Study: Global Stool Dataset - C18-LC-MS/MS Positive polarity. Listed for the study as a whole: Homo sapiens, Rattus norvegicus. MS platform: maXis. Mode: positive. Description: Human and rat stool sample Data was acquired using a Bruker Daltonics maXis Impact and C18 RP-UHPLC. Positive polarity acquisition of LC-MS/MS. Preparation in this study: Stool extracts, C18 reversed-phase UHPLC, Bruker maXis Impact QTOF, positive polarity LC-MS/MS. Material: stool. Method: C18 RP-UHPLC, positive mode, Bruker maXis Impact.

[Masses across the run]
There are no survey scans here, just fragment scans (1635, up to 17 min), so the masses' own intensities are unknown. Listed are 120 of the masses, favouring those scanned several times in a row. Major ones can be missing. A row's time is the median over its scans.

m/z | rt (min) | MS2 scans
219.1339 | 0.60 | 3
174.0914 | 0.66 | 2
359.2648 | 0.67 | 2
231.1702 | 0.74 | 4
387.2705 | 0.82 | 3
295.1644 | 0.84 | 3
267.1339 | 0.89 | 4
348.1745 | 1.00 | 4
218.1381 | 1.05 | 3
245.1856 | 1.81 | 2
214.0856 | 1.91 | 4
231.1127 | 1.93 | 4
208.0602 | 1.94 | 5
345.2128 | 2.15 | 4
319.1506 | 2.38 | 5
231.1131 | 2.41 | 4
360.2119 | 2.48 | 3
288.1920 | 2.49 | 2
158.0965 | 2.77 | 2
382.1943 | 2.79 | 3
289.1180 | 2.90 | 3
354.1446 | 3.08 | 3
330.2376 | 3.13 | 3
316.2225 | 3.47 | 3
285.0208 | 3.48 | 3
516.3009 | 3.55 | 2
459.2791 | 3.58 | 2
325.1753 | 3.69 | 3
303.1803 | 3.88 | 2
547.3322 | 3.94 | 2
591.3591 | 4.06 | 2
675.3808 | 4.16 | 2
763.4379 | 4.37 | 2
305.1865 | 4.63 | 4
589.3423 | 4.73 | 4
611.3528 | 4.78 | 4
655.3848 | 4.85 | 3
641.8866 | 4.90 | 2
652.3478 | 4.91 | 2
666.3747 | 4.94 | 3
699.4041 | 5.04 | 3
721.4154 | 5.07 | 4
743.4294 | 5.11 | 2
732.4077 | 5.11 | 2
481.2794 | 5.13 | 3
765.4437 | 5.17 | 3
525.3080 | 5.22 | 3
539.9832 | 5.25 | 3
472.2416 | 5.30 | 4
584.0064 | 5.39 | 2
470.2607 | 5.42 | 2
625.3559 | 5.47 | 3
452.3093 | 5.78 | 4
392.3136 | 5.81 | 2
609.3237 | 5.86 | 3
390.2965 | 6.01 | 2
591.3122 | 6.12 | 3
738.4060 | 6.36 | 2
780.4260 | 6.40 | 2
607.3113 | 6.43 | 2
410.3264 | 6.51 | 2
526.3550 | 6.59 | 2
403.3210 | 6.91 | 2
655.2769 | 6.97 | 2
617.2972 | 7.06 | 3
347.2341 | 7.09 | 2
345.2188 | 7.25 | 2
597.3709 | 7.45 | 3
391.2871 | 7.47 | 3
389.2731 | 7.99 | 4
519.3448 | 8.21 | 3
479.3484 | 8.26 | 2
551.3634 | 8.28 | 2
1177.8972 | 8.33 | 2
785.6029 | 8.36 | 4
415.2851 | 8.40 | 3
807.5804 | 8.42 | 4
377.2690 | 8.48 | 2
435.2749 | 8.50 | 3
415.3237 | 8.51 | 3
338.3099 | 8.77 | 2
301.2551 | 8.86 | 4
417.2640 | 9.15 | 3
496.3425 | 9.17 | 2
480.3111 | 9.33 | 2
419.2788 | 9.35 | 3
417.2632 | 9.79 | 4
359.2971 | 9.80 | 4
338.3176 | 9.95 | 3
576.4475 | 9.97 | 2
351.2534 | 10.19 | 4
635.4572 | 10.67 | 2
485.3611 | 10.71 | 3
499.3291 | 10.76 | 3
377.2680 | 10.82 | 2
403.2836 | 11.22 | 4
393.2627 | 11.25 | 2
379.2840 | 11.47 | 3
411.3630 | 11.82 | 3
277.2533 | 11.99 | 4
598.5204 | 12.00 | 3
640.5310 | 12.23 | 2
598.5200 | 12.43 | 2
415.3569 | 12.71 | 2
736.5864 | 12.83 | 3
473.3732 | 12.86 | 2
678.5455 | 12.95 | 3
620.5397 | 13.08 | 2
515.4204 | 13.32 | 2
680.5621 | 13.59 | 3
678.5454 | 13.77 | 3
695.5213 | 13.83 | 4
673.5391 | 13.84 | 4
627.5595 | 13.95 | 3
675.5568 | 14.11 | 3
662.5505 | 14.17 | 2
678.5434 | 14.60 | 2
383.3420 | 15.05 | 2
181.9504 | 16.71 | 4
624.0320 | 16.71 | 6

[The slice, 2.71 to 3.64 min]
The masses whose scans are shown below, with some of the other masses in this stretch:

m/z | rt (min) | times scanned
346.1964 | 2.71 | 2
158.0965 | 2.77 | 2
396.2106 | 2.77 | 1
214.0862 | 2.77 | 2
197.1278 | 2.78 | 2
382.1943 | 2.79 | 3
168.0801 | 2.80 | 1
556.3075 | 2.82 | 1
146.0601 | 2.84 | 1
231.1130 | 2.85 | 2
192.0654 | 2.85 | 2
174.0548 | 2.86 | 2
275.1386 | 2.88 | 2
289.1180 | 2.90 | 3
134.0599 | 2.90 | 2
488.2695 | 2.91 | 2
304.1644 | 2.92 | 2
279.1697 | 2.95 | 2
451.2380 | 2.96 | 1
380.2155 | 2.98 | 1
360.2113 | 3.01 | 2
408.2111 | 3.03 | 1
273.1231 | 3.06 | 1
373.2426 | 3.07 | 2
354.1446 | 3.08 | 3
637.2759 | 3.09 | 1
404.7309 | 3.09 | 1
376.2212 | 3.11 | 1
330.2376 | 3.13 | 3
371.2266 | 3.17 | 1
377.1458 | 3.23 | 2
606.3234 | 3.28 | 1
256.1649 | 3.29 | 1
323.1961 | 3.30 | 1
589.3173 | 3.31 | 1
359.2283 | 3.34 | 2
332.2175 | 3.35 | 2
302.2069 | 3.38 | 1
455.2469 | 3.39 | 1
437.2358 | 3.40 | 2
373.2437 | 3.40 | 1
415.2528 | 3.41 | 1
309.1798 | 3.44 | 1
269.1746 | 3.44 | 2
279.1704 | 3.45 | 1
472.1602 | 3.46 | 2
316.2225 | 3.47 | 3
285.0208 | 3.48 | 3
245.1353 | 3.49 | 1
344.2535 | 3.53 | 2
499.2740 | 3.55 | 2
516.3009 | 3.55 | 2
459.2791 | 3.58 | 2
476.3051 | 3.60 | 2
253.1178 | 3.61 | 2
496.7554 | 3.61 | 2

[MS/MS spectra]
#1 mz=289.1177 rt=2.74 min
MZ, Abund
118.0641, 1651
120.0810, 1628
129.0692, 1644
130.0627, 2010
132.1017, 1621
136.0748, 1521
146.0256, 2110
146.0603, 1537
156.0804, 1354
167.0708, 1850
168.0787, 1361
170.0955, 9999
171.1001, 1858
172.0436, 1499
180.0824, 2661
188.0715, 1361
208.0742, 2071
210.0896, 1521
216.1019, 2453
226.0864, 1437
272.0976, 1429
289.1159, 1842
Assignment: C15H17N2O4+; most likely C15H16N2O4 as [M+H]+. No structure assigned. A better scan would help confirm this. Estimated probability 0.89.
Chance of each structure for C15H16N2O4 [M+H]+:
- O=C(O)CCC1NC(C(=O)O)Cc2c1[nH]c1ccccc21 0.39
- O=C(O)CCC1(C(=O)O)NCCc2c1[nH]c1ccccc21 0.07
- none of these 0.54
Assigned peaks:
- 118.0641 C8H8N+
- 120.0810 C8H10N+
- 129.0692 C10H9+
- 136.0748 C8H10NO+
- 146.0603 C9H8NO+
- 156.0804 C11H10N+
- 167.0708 C9H11O3+
- 170.0955 C12H12N+
- 180.0824 C13H10N+
- 188.0715 C11H10NO2+
- 216.1019 C13H14NO2+ loss of C2H3NO2
- 226.0864 C14H12NO2+ loss of CH5NO2

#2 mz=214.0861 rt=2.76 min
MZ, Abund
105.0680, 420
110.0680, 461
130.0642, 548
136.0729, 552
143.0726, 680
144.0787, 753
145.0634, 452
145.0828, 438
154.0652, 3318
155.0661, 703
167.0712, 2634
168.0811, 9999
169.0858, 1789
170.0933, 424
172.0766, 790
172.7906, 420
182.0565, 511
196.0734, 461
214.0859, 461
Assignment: C13H12NO2+; most likely C13H11NO2 as [M+H]+. No structure assigned. A better scan would help confirm this. Estimated probability 0.74.
Assigned peaks:
- 130.0642 C9H8N+ loss of C4H4O2
- 154.0652 C11H8N+ loss of C2H4O2
- 168.0811 C12H10N+ loss of CH2O2
- 172.0766 C11H10NO+ loss of C2H2O
- 214.0859 C13H12NO2+ precursor

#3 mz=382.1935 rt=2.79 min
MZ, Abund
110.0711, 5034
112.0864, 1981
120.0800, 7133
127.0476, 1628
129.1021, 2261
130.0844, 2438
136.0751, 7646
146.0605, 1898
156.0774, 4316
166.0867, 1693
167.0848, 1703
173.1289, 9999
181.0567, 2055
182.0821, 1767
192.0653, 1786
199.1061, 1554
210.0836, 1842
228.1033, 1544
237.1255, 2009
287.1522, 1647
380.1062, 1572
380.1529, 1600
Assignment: Best ion formula, uncertain: C16H29N3NaO6+. This ion alone may not settle the call. Estimated probability 0.51.
Assigned peaks:
- 127.0476 C3H8N2NaO2+
- 129.1021 C6H13N2O+
- 146.0605 C9H8NO+
- 166.0867 C9H12NO2+
- 182.0821 C9H12NO3+
- 199.1061 C7H16N2NaO3+
- 210.0836 C7H13N3NaO3+
- 228.1033 C14H14NO2+
- 287.1522 C14H23O6+ loss of C2H6N3Na

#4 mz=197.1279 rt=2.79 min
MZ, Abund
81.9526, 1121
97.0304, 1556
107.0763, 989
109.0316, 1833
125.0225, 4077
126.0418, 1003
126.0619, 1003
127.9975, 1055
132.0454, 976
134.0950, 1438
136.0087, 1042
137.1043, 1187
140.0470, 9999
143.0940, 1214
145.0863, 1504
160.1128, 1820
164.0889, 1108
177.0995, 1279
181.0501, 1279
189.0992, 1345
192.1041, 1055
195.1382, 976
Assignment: Not annotated.

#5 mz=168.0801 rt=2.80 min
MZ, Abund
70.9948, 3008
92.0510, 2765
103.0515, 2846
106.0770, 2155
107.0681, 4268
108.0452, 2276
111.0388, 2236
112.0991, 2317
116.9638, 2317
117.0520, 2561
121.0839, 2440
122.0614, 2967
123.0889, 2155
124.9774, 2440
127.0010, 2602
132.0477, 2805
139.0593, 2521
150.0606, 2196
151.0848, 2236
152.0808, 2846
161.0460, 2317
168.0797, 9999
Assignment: Ion formula C12H10N+; adduct and structure open. Possibly formed in the source.

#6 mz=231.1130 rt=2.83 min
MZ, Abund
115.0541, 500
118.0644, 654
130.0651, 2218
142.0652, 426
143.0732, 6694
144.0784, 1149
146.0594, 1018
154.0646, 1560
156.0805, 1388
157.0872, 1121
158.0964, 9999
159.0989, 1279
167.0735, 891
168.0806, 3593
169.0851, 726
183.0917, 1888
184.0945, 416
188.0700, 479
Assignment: [M+H]+ of Tetrahydroharman-3-carboxylic acid (C13H14N2O2); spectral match. CC1NC(C(=O)O)Cc2c1[nH]c1ccccc21 Isomers are not excluded.
Assigned peaks:
- 118.0644 C8H8N+
- 130.0651 C9H8N+ indolylmethyl (quinolinium)
- 142.0652 C10H8N+ loss of C3H7NO2
- 146.0594 C9H8NO+ loss of C4H7NO
- 154.0646 C11H8N+ loss of C2H7NO2
- 156.0805 C11H10N+ loss of C2H5NO2
- 158.0964 C11H12N+ loss of C2H3NO2
- 168.0806 C12H10N+ loss of CH5NO2
- 188.0700 C11H10NO2+ loss of C2H5N

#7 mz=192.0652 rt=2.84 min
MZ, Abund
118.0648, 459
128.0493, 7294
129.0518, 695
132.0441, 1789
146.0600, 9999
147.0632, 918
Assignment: C10H9NO3, seen as [M+H]+. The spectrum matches (2-oxo-2,3-dihydro-1H-indol-3-yl)acetic acid, O=C(O)CC1C(O)=Nc2ccccc21 (MSI level 2). Isomers are not excluded.
Assigned peaks:
- 118.0648 C8H8N+ loss of C2H2O3
- 128.0493 C9H6N+ loss of CH2O2 + H2O
- 132.0441 C8H6NO+ (piece *C1C(O)=Nc2ccccc21)
- 146.0600 C9H8NO+ loss of CH2O2

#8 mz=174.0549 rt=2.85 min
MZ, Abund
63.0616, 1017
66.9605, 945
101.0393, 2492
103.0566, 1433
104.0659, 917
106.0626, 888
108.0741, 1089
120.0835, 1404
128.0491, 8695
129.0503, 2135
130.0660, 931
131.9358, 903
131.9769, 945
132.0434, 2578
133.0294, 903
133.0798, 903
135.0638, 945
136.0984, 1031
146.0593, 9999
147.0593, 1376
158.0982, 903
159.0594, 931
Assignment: Comes out with scan 7, and the two masses fit one molecule, C10H9NO3, as [M+H]+ there and [M+H-H2O]+ here. The ion is then C10H8NO2+.
Chance of each structure:
- Quinoline-3-carboxylic acid, O=C(O)c1cnc2ccccc2c1 as [M+H]+ 0.07
- 1-Nitroso-2-naphthol, O=Nc1c(O)ccc2ccccc12 as [M+H]+ 0.05
- (2-oxo-2,3-dihydro-1H-indol-3-yl)acetic acid, O=C(O)CC1C(O)=Nc2ccccc21 as [M+H-H2O]+ 0.04
- none of these 0.84
Assigned peaks:
- 101.0393 C8H5+ loss of C2H3NO2
- 128.0491 C9H6N+ loss of CH2O2
- 130.0660 C9H8N+ loss of CO2
- 132.0434 C8H6NO+ loss of C2H2O
- 133.0294 C8H5O2+ loss of C2H3N
- 146.0593 C9H8NO+ loss of CO

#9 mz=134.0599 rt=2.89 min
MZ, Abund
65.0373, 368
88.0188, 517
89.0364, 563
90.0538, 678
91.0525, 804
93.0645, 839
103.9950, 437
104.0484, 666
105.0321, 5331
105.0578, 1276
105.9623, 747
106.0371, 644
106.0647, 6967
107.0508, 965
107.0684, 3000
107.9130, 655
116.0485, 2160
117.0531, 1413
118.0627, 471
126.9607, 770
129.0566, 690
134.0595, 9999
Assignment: C8H8NO+; most likely C8H7NO as [M+H]+. No structure assigned. A better scan would help confirm this. Estimated probability 0.73.
Chance of each structure for C8H7NO [M+H]+:
- 2-Oxindole, O=C1Cc2ccccc2N1 0.18
- 5-hydroxyindole, Oc1ccc2[nH]ccc2c1 0.04
- 2H-1,2-benzoxazine, C1=Cc2ccccc2ON1 0.03
- 4-Hydroxyindole, Oc1cccc2[nH]ccc12 0.03
- none of these 0.72
Assigned peaks:
- 65.0373 C5H5+ loss of C3H3NO
- 104.0484 C7H6N+ loss of CH2O
- 105.0321 C7H5O+ loss of CH3N
- 106.0647 C7H8N+ loss of CO
- 107.0508 C7H7O+ loss of HCN
- 116.0485 C8H6N+ loss of H2O
- 134.0595 C8H8NO+ precursor

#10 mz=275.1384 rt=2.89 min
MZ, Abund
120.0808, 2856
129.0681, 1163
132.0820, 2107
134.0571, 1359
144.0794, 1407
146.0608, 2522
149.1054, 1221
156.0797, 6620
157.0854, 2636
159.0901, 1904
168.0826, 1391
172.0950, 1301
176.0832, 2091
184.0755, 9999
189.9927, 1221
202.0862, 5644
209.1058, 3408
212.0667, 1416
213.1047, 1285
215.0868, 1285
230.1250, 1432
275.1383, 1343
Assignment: Formula candidates: C15H19N2O3+ 0.15. Neutral losses: C3H9NO2 to 184.0755.

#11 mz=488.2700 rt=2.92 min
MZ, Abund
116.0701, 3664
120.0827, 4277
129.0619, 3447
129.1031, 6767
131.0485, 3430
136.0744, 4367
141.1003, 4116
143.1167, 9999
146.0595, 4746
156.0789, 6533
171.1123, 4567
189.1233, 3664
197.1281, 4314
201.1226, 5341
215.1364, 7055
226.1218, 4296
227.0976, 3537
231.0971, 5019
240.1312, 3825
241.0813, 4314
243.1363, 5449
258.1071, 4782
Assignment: C21H38N5O8+; most likely C21H37N5O8 as [M+H]+. No structure assigned. A better scan would help confirm this. Estimated probability 0.73.
Assigned peaks:
- 116.0701 C5H10NO2+
- 120.0827 C8H10N+
- 129.1031 C6H13N2O+
- 146.0595 C9H8NO+
- 189.1233 C8H17N2O3+
- 197.1281 C10H17N2O2+
- 227.0976 C5H15N4O6+
- 240.1312 C6H18N5O5+

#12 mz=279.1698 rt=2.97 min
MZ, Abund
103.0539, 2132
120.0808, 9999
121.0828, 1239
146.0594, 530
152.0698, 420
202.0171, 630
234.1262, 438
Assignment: Tentatively 2-[[(2S)-2-amino-3-phenylpropanoyl]amino]hexanoic acid, CCCCC(NC(=O)C(N)Cc1ccccc1)C(=O)O or a related isomer (C15H22N2O3, [M+H]+). Estimated probability 0.52.
Assigned peaks:
- 103.0539 C8H7+
- 120.0808 C8H10N+
- 146.0594 C9H8NO+
- 152.0698 C8H10NO2+

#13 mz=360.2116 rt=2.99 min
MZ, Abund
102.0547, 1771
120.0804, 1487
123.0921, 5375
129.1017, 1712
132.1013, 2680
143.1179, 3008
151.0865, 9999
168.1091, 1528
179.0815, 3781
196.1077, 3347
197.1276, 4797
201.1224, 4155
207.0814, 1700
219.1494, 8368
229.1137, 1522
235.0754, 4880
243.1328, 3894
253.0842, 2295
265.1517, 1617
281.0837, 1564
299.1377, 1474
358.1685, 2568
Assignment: Best ion formula, uncertain: C16H30N3O6+. A better scan would help confirm this. Estimated probability 0.85.
Assigned peaks:
- 102.0547 C4H8NO2+
- 120.0804 C8H10N+
- 123.0921 C7H11N2+
- 129.1017 C6H13N2O+
- 132.1013 C6H14NO2+
- 143.1179 C7H15N2O+
- 151.0865 C8H11N2O+
- 179.0815 C9H11N2O2+
- 196.1077 C9H14N3O2+
- 197.1276 C10H17N2O2+
- 201.1224 C9H17N2O3+
- 219.1494 C13H19N2O+
- 243.1328 C11H19N2O4+

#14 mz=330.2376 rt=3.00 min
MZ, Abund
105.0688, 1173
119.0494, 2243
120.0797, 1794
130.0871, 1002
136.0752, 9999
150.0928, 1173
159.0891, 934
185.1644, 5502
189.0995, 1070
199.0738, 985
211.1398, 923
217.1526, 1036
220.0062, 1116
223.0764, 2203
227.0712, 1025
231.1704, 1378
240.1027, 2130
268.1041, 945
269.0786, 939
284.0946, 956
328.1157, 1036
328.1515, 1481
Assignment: C16H32N3O4+; most likely C16H31N3O4 as [M+H]+. No structure assigned. A better scan would help confirm this. Estimated probability 0.83.
Chance of each structure for C16H31N3O4 [M+H]+:
- Leu-Val-Val, CC(C)CC(N)C(=O)NC(C(=O)NC(C(=O)O)C(C)C)C(C)C 0.20
- Ile-Val-Val, CCC(C)C(N)C(=O)NC(C(=O)NC(C(=O)O)C(C)C)C(C)C 0.12
- Val-Ile-Val, CCC(C)C(NC(=O)C(N)C(C)C)C(=O)NC(C(=O)O)C(C)C 0.06
- Val-Leu-Val, CC(C)CC(NC(=O)C(N)C(C)C)C(=O)NC(C(=O)O)C(C)C 0.04
- none of these 0.58
Assigned peaks:
- 105.0688 C8H9+
- 119.0494 C8H7O+
- 120.0797 C8H10N+
- 130.0871 C6H12NO2+
- 136.0752 C8H10NO+
- 150.0928 C9H12NO+
- 185.1644 C10H21N2O+
- 231.1704 C11H23N2O3+ loss of C5H9NO

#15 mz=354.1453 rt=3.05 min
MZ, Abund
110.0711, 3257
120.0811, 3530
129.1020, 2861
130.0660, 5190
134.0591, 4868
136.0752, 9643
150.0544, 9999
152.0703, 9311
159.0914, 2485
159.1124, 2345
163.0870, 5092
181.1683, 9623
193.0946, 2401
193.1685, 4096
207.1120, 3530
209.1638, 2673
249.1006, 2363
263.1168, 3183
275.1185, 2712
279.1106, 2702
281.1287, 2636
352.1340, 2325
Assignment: C19H20N3O4+; most likely C19H19N3O4 as [M+H]+. No structure assigned. A better scan would help confirm this. Estimated probability 0.82.
Chance of each structure for C19H19N3O4 [M+H]+:
- Cc1ncc(CO)c(C2NC(C(=O)O)Cc3c2[nH]c2ccccc32)c1O 0.37
- Cc1ncc(CO)c(C=NC(Cc2c[nH]c3ccccc23)C(=O)O)c1O 0.07
- O=C(O)C1=CC(=CC=NC(Cc2c[nH]c3ccccc23)C(=O)O)CCN1 0.03
- none of these 0.53
Assigned peaks:
- 110.0711 C5H8N3+
- 120.0811 C8H10N+
- 129.1020 C6H13N2O+
- 130.0660 C9H8N+
- 134.0591 C8H8NO+
- 136.0752 C8H10NO+
- 150.0544 C8H8NO2+
- 152.0703 C8H10NO2+
- 159.0914 C10H11N2+
- 163.0870 C9H11N2O+
- 207.1120 C11H15N2O2+
- 275.1185 C18H15N2O+ loss of CH5NO3
- 281.1287 C17H17N2O2+ loss of C2H3NO2

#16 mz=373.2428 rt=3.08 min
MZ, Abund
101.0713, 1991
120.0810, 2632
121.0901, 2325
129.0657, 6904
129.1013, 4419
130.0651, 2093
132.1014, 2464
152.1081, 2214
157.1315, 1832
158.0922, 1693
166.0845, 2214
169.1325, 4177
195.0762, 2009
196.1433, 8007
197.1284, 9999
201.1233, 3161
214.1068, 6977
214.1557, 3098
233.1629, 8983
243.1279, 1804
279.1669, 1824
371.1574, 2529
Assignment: C17H33N4O5+; most likely C17H32N4O5 as [M+H]+. No structure assigned. A better scan would help confirm this. Estimated probability 0.78.
Assigned peaks:
- 101.0713 C4H9N2O+
- 120.0810 C8H10N+
- 129.0657 C5H9N2O2+
- 129.1013 C6H13N2O+
- 130.0651 C9H8N+
- 132.1014 C6H14NO2+
- 152.1081 C9H14NO+
- 158.0922 C6H12N3O2+
- 169.1325 C9H17N2O+
- 195.0762 C9H11N2O3+
- 196.1433 C10H18N3O+
- 197.1284 C10H17N2O2+
- 201.1233 C9H17N2O3+
- 214.1557 C10H20N3O2+
- 233.1629 C9H21N4O3+
- 279.1669 C10H23N4O5+ loss of C7H10

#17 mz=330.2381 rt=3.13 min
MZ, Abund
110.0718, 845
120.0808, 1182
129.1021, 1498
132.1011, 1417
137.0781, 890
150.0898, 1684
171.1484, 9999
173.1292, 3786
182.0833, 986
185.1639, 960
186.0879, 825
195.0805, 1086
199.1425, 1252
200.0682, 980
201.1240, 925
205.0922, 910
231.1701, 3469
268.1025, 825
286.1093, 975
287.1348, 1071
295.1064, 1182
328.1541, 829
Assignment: C16H32N3O4+; most likely C16H31N3O4 as [M+H]+. No structure assigned. A better scan would help confirm this. Estimated probability 0.71.
Chance of each structure for C16H31N3O4 [M+H]+:
- Val-Val-Ile, CCC(C)C(NC(=O)C(NC(=O)C(N)C(C)C)C(C)C)C(=O)O 0.32
- none of these 0.68
Assigned peaks:
- 110.0718 C5H8N3+
- 120.0808 C8H10N+
- 129.1021 C6H13N2O+
- 132.1011 C6H14NO2+
- 171.1484 C9H19N2O+
- 173.1292 C8H17N2O2+
- 185.1639 C10H21N2O+
- 186.0879 C7H12N3O3+
- 201.1240 C9H17N2O3+
- 231.1701 C11H23N2O3+ loss of C5H9NO

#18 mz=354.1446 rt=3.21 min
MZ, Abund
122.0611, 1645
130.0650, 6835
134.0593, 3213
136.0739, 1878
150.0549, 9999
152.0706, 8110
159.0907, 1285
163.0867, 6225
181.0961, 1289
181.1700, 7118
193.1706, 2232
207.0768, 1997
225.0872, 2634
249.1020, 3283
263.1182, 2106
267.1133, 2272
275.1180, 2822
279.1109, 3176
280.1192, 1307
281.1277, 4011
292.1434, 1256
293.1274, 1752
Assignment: C19H20N3O4+; most likely C19H19N3O4 as [M+H]+. No structure assigned. Estimated probability 0.84.
Chance of each structure for C19H19N3O4 [M+H]+:
- Cc1ncc(CO)c(C2NC(C(=O)O)Cc3c2[nH]c2ccccc32)c1O 0.46
- Cc1ncc(CO)c(C=NC(Cc2c[nH]c3ccccc23)C(=O)O)c1O 0.09
- O=C(O)C1=CC(=CC=NC(Cc2c[nH]c3ccccc23)C(=O)O)CCN1 0.03
- none of these 0.42
Assigned peaks:
- 122.0611 C7H8NO+
- 130.0650 C9H8N+
- 134.0593 C8H8NO+
- 150.0549 C8H8NO2+
- 152.0706 C8H10NO2+
- 159.0907 C10H11N2+
- 163.0867 C9H11N2O+
- 181.0961 C9H13N2O2+
- 207.0768 C10H11N2O3+
- 225.0872 C10H13N2O4+
- 249.1020 C16H13N2O+
- 263.1182 C17H15N2O+ loss of C2H5NO3
- 267.1133 C16H15N2O2+ loss of C3H5NO2
- 275.1180 C18H15N2O+ loss of CH5NO3
- 279.1109 C17H15N2O2+ loss of C2H5NO2
- 281.1277 C17H17N2O2+ loss of C2H3NO2
- 293.1274 C18H17N2O2+ loss of CH3NO2

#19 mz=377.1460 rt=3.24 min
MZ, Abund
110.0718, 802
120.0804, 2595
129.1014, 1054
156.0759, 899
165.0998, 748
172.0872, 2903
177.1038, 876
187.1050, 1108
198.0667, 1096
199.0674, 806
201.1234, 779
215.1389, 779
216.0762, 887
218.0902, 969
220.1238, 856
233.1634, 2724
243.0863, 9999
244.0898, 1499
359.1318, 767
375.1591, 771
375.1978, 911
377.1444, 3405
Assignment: [M+H]+ of C17H20N4O6, probably Riboflavin, Cc1cc2nc3c(=O)[nH]c(=O)nc-3n(CC(O)C(O)C(O)CO)c2cc1C. Estimated probability 0.74.
Chance of each structure for C17H20N4O6 [M+H]+:
- Riboflavin, Cc1cc2nc3c(=O)[nH]c(=O)nc-3n(CC(O)C(O)C(O)CO)c2cc1C 0.74
- Cc1cc2nc(-c3nnco3)c(=O)n(CC(O)C(O)C(O)CO)c2cc1C 0.07
- Cc1cc2nc3[nH]c(=O)n(CC(O)C(O)C(O)CO)c(=O)c3nc2cc1C 0.05
- Cc1cccc2c1nc1c(=O)n(C)c(=O)nc-1n2CC(O)C(O)C(O)CO 0.04
- none of these 0.10
Assigned peaks:
- 110.0718 C5H8N3+
- 120.0804 C8H10N+
- 129.1014 C6H13N2O+
- 156.0759 C6H10N3O2+
- 165.0998 C4H13N4O3+
- 172.0872 C10H10N3+
- 177.1038 C10H13N2O+
- 198.0667 C11H8N3O+
- 201.1234 C9H17N2O3+
- 216.0762 C11H10N3O2+
- 233.1634 C14H21N2O+
- 377.1444 C17H21N4O6+ precursor

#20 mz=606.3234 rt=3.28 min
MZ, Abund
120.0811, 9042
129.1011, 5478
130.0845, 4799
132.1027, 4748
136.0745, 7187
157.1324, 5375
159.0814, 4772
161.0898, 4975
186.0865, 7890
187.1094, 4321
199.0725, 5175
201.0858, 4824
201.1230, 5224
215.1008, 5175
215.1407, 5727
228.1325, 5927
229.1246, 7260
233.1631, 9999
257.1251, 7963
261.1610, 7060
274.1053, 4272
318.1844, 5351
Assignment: C28H44N7O8+; most likely C28H43N7O8 as [M+H]+. No structure assigned. Estimated probability 0.88. Class: Polypeptides. A better scan would help confirm this.
Assigned peaks:
- 120.0811 C8H10N+
- 132.1027 C6H14NO2+
- 159.0814 C11H11O+
- 187.1094 C8H15N2O3+
- 201.1230 C9H17N2O3+
- 215.1008 C4H15N4O6+
- 215.1407 C10H19N2O3+
- 228.1325 C5H18N5O5+
- 261.1610 C15H21N2O2+

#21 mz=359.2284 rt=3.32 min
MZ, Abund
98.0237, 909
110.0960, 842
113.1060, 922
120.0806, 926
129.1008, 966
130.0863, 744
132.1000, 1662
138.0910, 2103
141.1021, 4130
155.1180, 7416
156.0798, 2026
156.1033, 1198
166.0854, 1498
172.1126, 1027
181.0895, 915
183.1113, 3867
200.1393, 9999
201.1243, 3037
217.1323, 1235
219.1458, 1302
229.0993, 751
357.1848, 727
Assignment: Tentatively Asn-Ile-Leu, CCC(C)C(NC(=O)C(N)CC(N)=O)C(=O)NC(CC(C)C)C(=O)O or a related isomer (C16H30N4O5, [M+H]+). Estimated probability 0.51.
Assigned peaks:
- 98.0237 C4H4NO2+
- 110.0960 C7H12N+
- 113.1060 C6H13N2+
- 120.0806 C8H10N+
- 130.0863 C6H12NO2+
- 138.0910 C8H12NO+
- 141.1021 C7H13N2O+
- 155.1180 C8H15N2O+
- 156.0798 C11H10N+
- 156.1033 C8H14NO2+
- 172.1126 C12H14N+
- 183.1113 C4H15N4O4+
- 200.1393 C9H18N3O2+
- 201.1243 C9H17N2O3+
- 219.1458 C8H19N4O3+

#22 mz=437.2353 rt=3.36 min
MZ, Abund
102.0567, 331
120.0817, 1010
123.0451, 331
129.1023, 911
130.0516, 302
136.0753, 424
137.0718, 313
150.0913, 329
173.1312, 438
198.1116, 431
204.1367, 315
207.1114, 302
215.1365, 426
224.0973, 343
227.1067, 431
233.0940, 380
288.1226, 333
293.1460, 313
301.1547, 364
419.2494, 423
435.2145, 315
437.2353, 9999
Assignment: By mass alone: 120.0817 C8H10N+, 102.0567 C4H8NO2+.

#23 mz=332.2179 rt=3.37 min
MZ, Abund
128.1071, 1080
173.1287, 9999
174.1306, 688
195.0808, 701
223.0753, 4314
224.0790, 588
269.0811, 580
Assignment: C15H30N3O5+; most likely C15H29N3O5 as [M+H]+. No structure assigned. Estimated probability 0.72.
Chance of each structure for C15H29N3O5 [M+H]+:
- Ser-Leu-Leu, CC(C)CC(NC(=O)C(CC(C)C)NC(=O)C(N)CO)C(=O)O 0.15
- Thr-Val-Leu, CC(C)CC(NC(=O)C(NC(=O)C(N)C(C)O)C(C)C)C(=O)O 0.10
- Ser-Ile-Ile, CCC(C)C(NC(=O)C(NC(=O)C(N)CO)C(C)CC)C(=O)O 0.10
- Ser-Ile-Leu, CCC(C)C(NC(=O)C(N)CO)C(=O)NC(CC(C)C)C(=O)O 0.07
- Ser-Leu-Ile, CCC(C)C(NC(=O)C(CC(C)C)NC(=O)C(N)CO)C(=O)O 0.05
- none of these 0.53
Assigned peaks:
- 128.1071 C7H14NO+
- 173.1287 C8H17N2O2+

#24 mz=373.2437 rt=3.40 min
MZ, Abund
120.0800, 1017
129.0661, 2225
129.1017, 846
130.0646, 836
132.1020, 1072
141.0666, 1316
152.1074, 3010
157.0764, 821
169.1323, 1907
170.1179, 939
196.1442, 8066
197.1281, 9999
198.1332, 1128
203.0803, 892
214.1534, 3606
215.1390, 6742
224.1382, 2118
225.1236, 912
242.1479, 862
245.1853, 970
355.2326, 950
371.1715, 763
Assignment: Tentatively Gln-Ile-Leu, CCC(C)C(NC(=O)C(N)CCC(N)=O)C(=O)NC(CC(C)C)C(=O)O or a related isomer (C17H32N4O5, [M+H]+). Estimated probability 0.51.
Assigned peaks:
- 120.0800 C8H10N+
- 129.0661 C5H9N2O2+
- 129.1017 C6H13N2O+
- 130.0646 C9H8N+
- 132.1020 C6H14NO2+
- 141.0666 C6H9N2O2+
- 152.1074 C9H14NO+
- 157.0764 C10H9N2+
- 169.1323 C9H17N2O+
- 170.1179 C9H16NO2+
- 196.1442 C10H18N3O+
- 197.1281 C10H17N2O2+
- 214.1534 C10H20N3O2+
- 215.1390 C10H19N2O3+
- 225.1236 C11H17N2O3+
- 245.1853 C12H25N2O3+
- 355.2326 C17H31N4O4+ loss of H2O

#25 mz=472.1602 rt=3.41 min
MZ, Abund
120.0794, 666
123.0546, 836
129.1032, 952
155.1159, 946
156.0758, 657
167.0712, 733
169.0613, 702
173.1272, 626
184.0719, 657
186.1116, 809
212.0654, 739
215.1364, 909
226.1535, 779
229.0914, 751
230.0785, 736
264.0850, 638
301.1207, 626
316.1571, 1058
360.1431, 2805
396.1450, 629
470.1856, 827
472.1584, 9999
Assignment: Not annotated.

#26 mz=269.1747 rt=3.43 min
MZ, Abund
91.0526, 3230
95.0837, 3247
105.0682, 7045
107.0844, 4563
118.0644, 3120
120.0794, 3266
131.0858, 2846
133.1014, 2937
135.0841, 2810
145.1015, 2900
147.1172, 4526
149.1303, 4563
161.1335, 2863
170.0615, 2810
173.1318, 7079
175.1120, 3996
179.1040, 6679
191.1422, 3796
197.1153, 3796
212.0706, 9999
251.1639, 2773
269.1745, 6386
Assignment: Neutral losses: H2O to 251.1639.

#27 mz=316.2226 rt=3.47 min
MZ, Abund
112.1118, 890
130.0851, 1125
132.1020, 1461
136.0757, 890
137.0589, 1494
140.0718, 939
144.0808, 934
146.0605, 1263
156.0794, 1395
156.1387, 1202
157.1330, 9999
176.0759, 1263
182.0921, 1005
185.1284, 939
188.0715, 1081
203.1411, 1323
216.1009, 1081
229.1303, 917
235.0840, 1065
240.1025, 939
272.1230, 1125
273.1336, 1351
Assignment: Best ion formula, uncertain: C15H30N3O4+. A better scan would help confirm this. Estimated probability 0.80.
Chance of each structure for C15H29N3O4 [M+H]+:
- Leu-Ala-Leu, CC(C)CC(N)C(=O)NC(C)C(=O)NC(CC(C)C)C(=O)O 0.15
- Ala-Leu-Ile, CCC(C)C(NC(=O)C(CC(C)C)NC(=O)C(C)N)C(=O)O 0.08
- Ala-Ile-Ile, CCC(C)C(NC(=O)C(NC(=O)C(C)N)C(C)CC)C(=O)O 0.07
- Ala-Ile-Leu, CCC(C)C(NC(=O)C(C)N)C(=O)NC(CC(C)C)C(=O)O 0.06
- Ala-Leu-Leu, CC(C)CC(NC(=O)C(CC(C)C)NC(=O)C(C)N)C(=O)O 0.06
- none of these 0.58
Assigned peaks:
- 112.1118 C7H14N+
- 130.0851 C6H12NO2+
- 132.1020 C6H14NO2+
- 136.0757 C8H10NO+
- 140.0718 C7H10NO2+
- 144.0808 C10H10N+
- 146.0605 C9H8NO+
- 156.1387 C9H18NO+
- 157.1330 C8H17N2O+
- 185.1284 C9H17N2O2+
- 203.1411 C9H19N2O3+
- 216.1009 C8H14N3O4+

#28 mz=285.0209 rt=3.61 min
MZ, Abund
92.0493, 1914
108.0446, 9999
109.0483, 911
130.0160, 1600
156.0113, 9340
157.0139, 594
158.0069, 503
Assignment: [M+H]+ of C10H9ClN4O2S, probably Sulfachloropyridazine, Nc1ccc(S(=O)(=O)Nc2ccc(Cl)nn2)cc1. Estimated probability 0.90.
Chance of each structure for C10H9ClN4O2S [M+H]+:
- Sulfachloropyridazine, Nc1ccc(S(=O)(=O)Nc2ccc(Cl)nn2)cc1 0.90
- Sulfaclozine, Nc1ccc(S(=O)(=O)Nc2cncc(Cl)n2)cc1 0.04
- none of these 0.06
Assigned peaks:
- 92.0493 C6H6N+ (piece *c1ccc(N)cc1)
- 108.0446 C6H6NO+
- 130.0160 C4H5ClN3+ (piece *Nc1ccc(Cl)nn1)
- 156.0113 C6H6NO2S+ (piece *S(=O)(=O)c1ccc(N)cc1)

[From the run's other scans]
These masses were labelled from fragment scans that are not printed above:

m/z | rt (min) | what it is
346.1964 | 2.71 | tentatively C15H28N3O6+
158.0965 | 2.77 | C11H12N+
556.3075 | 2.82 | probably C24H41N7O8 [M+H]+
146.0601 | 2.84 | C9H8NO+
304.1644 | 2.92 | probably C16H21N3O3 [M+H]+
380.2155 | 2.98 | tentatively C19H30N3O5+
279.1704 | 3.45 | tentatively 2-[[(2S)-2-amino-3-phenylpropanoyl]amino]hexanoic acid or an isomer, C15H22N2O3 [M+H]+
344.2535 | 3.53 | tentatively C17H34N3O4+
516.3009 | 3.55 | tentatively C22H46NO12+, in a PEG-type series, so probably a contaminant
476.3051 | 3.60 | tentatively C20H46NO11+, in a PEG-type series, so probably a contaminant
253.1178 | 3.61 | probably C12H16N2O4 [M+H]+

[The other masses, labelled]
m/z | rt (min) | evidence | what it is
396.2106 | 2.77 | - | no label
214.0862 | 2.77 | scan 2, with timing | probably [M+H-NH3]+ of the molecule that gives 231.1130 (putatively Tetrahydroharman-3-carboxylic acid)
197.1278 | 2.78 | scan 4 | no label
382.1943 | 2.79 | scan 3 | tentatively C16H29N3NaO6+
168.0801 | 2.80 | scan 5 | probably C12H10N+
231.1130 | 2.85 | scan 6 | putatively Tetrahydroharman-3-carboxylic acid, C13H14N2O2 [M+H]+
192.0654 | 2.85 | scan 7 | putatively (2-oxo-2,3-dihydro-1H-indol-3-yl)acetic acid, C10H9NO3 [M+H]+
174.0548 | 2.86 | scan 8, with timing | probably [M+H-H2O]+ of the molecule that gives 192.0654 (putatively (2-oxo-2,3-dihydro-1H-indol-3-yl)acetic acid)
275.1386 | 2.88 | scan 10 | no label
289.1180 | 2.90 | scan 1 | probably C15H16N2O4 [M+H]+
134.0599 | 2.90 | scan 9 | probably C8H7NO [M+H]+
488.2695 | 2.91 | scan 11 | probably C21H37N5O8 [M+H]+
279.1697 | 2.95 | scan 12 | tentatively 2-[[(2S)-2-amino-3-phenylpropanoyl]amino]hexanoic acid or an isomer, C15H22N2O3 [M+H]+
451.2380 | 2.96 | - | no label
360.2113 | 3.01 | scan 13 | tentatively C16H30N3O6+
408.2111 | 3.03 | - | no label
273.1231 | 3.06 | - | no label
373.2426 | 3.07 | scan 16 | probably C17H32N4O5 [M+H]+
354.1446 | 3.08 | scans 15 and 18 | probably C19H19N3O4 [M+H]+
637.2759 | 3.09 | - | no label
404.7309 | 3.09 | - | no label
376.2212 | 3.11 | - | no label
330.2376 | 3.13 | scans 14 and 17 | probably C16H31N3O4 [M+H]+
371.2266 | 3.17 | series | probably an ethoxylated polymer, in a series with steps of C2H4O
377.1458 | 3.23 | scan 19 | likely Riboflavin, C17H20N4O6 [M+H]+
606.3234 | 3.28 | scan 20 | probably C28H43N7O8 [M+H]+
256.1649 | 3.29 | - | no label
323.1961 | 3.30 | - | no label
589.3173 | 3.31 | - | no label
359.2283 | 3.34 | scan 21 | tentatively Asn-Ile-Leu or an isomer, C16H30N4O5 [M+H]+
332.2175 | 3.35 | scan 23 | probably C15H29N3O5 [M+H]+
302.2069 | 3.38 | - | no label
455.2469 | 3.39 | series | probably an ethoxylated polymer, in a series with steps of C2H4O
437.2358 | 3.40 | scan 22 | no label
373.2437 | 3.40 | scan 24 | tentatively Gln-Ile-Leu or an isomer, C17H32N4O5 [M+H]+
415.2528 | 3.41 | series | probably an ethoxylated polymer, in a series with steps of C2H4O
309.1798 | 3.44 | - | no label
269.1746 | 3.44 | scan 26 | no label
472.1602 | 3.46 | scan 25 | no label
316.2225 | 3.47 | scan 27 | tentatively C15H30N3O4+
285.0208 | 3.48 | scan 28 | likely Sulfachloropyridazine, C10H9ClN4O2S [M+H]+, often an added standard
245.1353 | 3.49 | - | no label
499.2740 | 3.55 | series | probably an ethoxylated polymer, in a series with steps of C2H4O
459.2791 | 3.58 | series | probably an ethoxylated polymer, in a series with steps of C2H4O
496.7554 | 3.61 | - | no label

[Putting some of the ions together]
- At 2.85 min, 2 masses probably come from one molecule, putatively Tetrahydroharman-3-carboxylic acid (C13H14N2O2): 231.1130 [M+H]+ and 214.0862 [M+H-NH3]+.
- At 2.85 min, 2 masses probably come from one molecule, putatively (2-oxo-2,3-dihydro-1H-indol-3-yl)acetic acid (C10H9NO3): 192.0654 [M+H]+ and 174.0548 [M+H-H2O]+.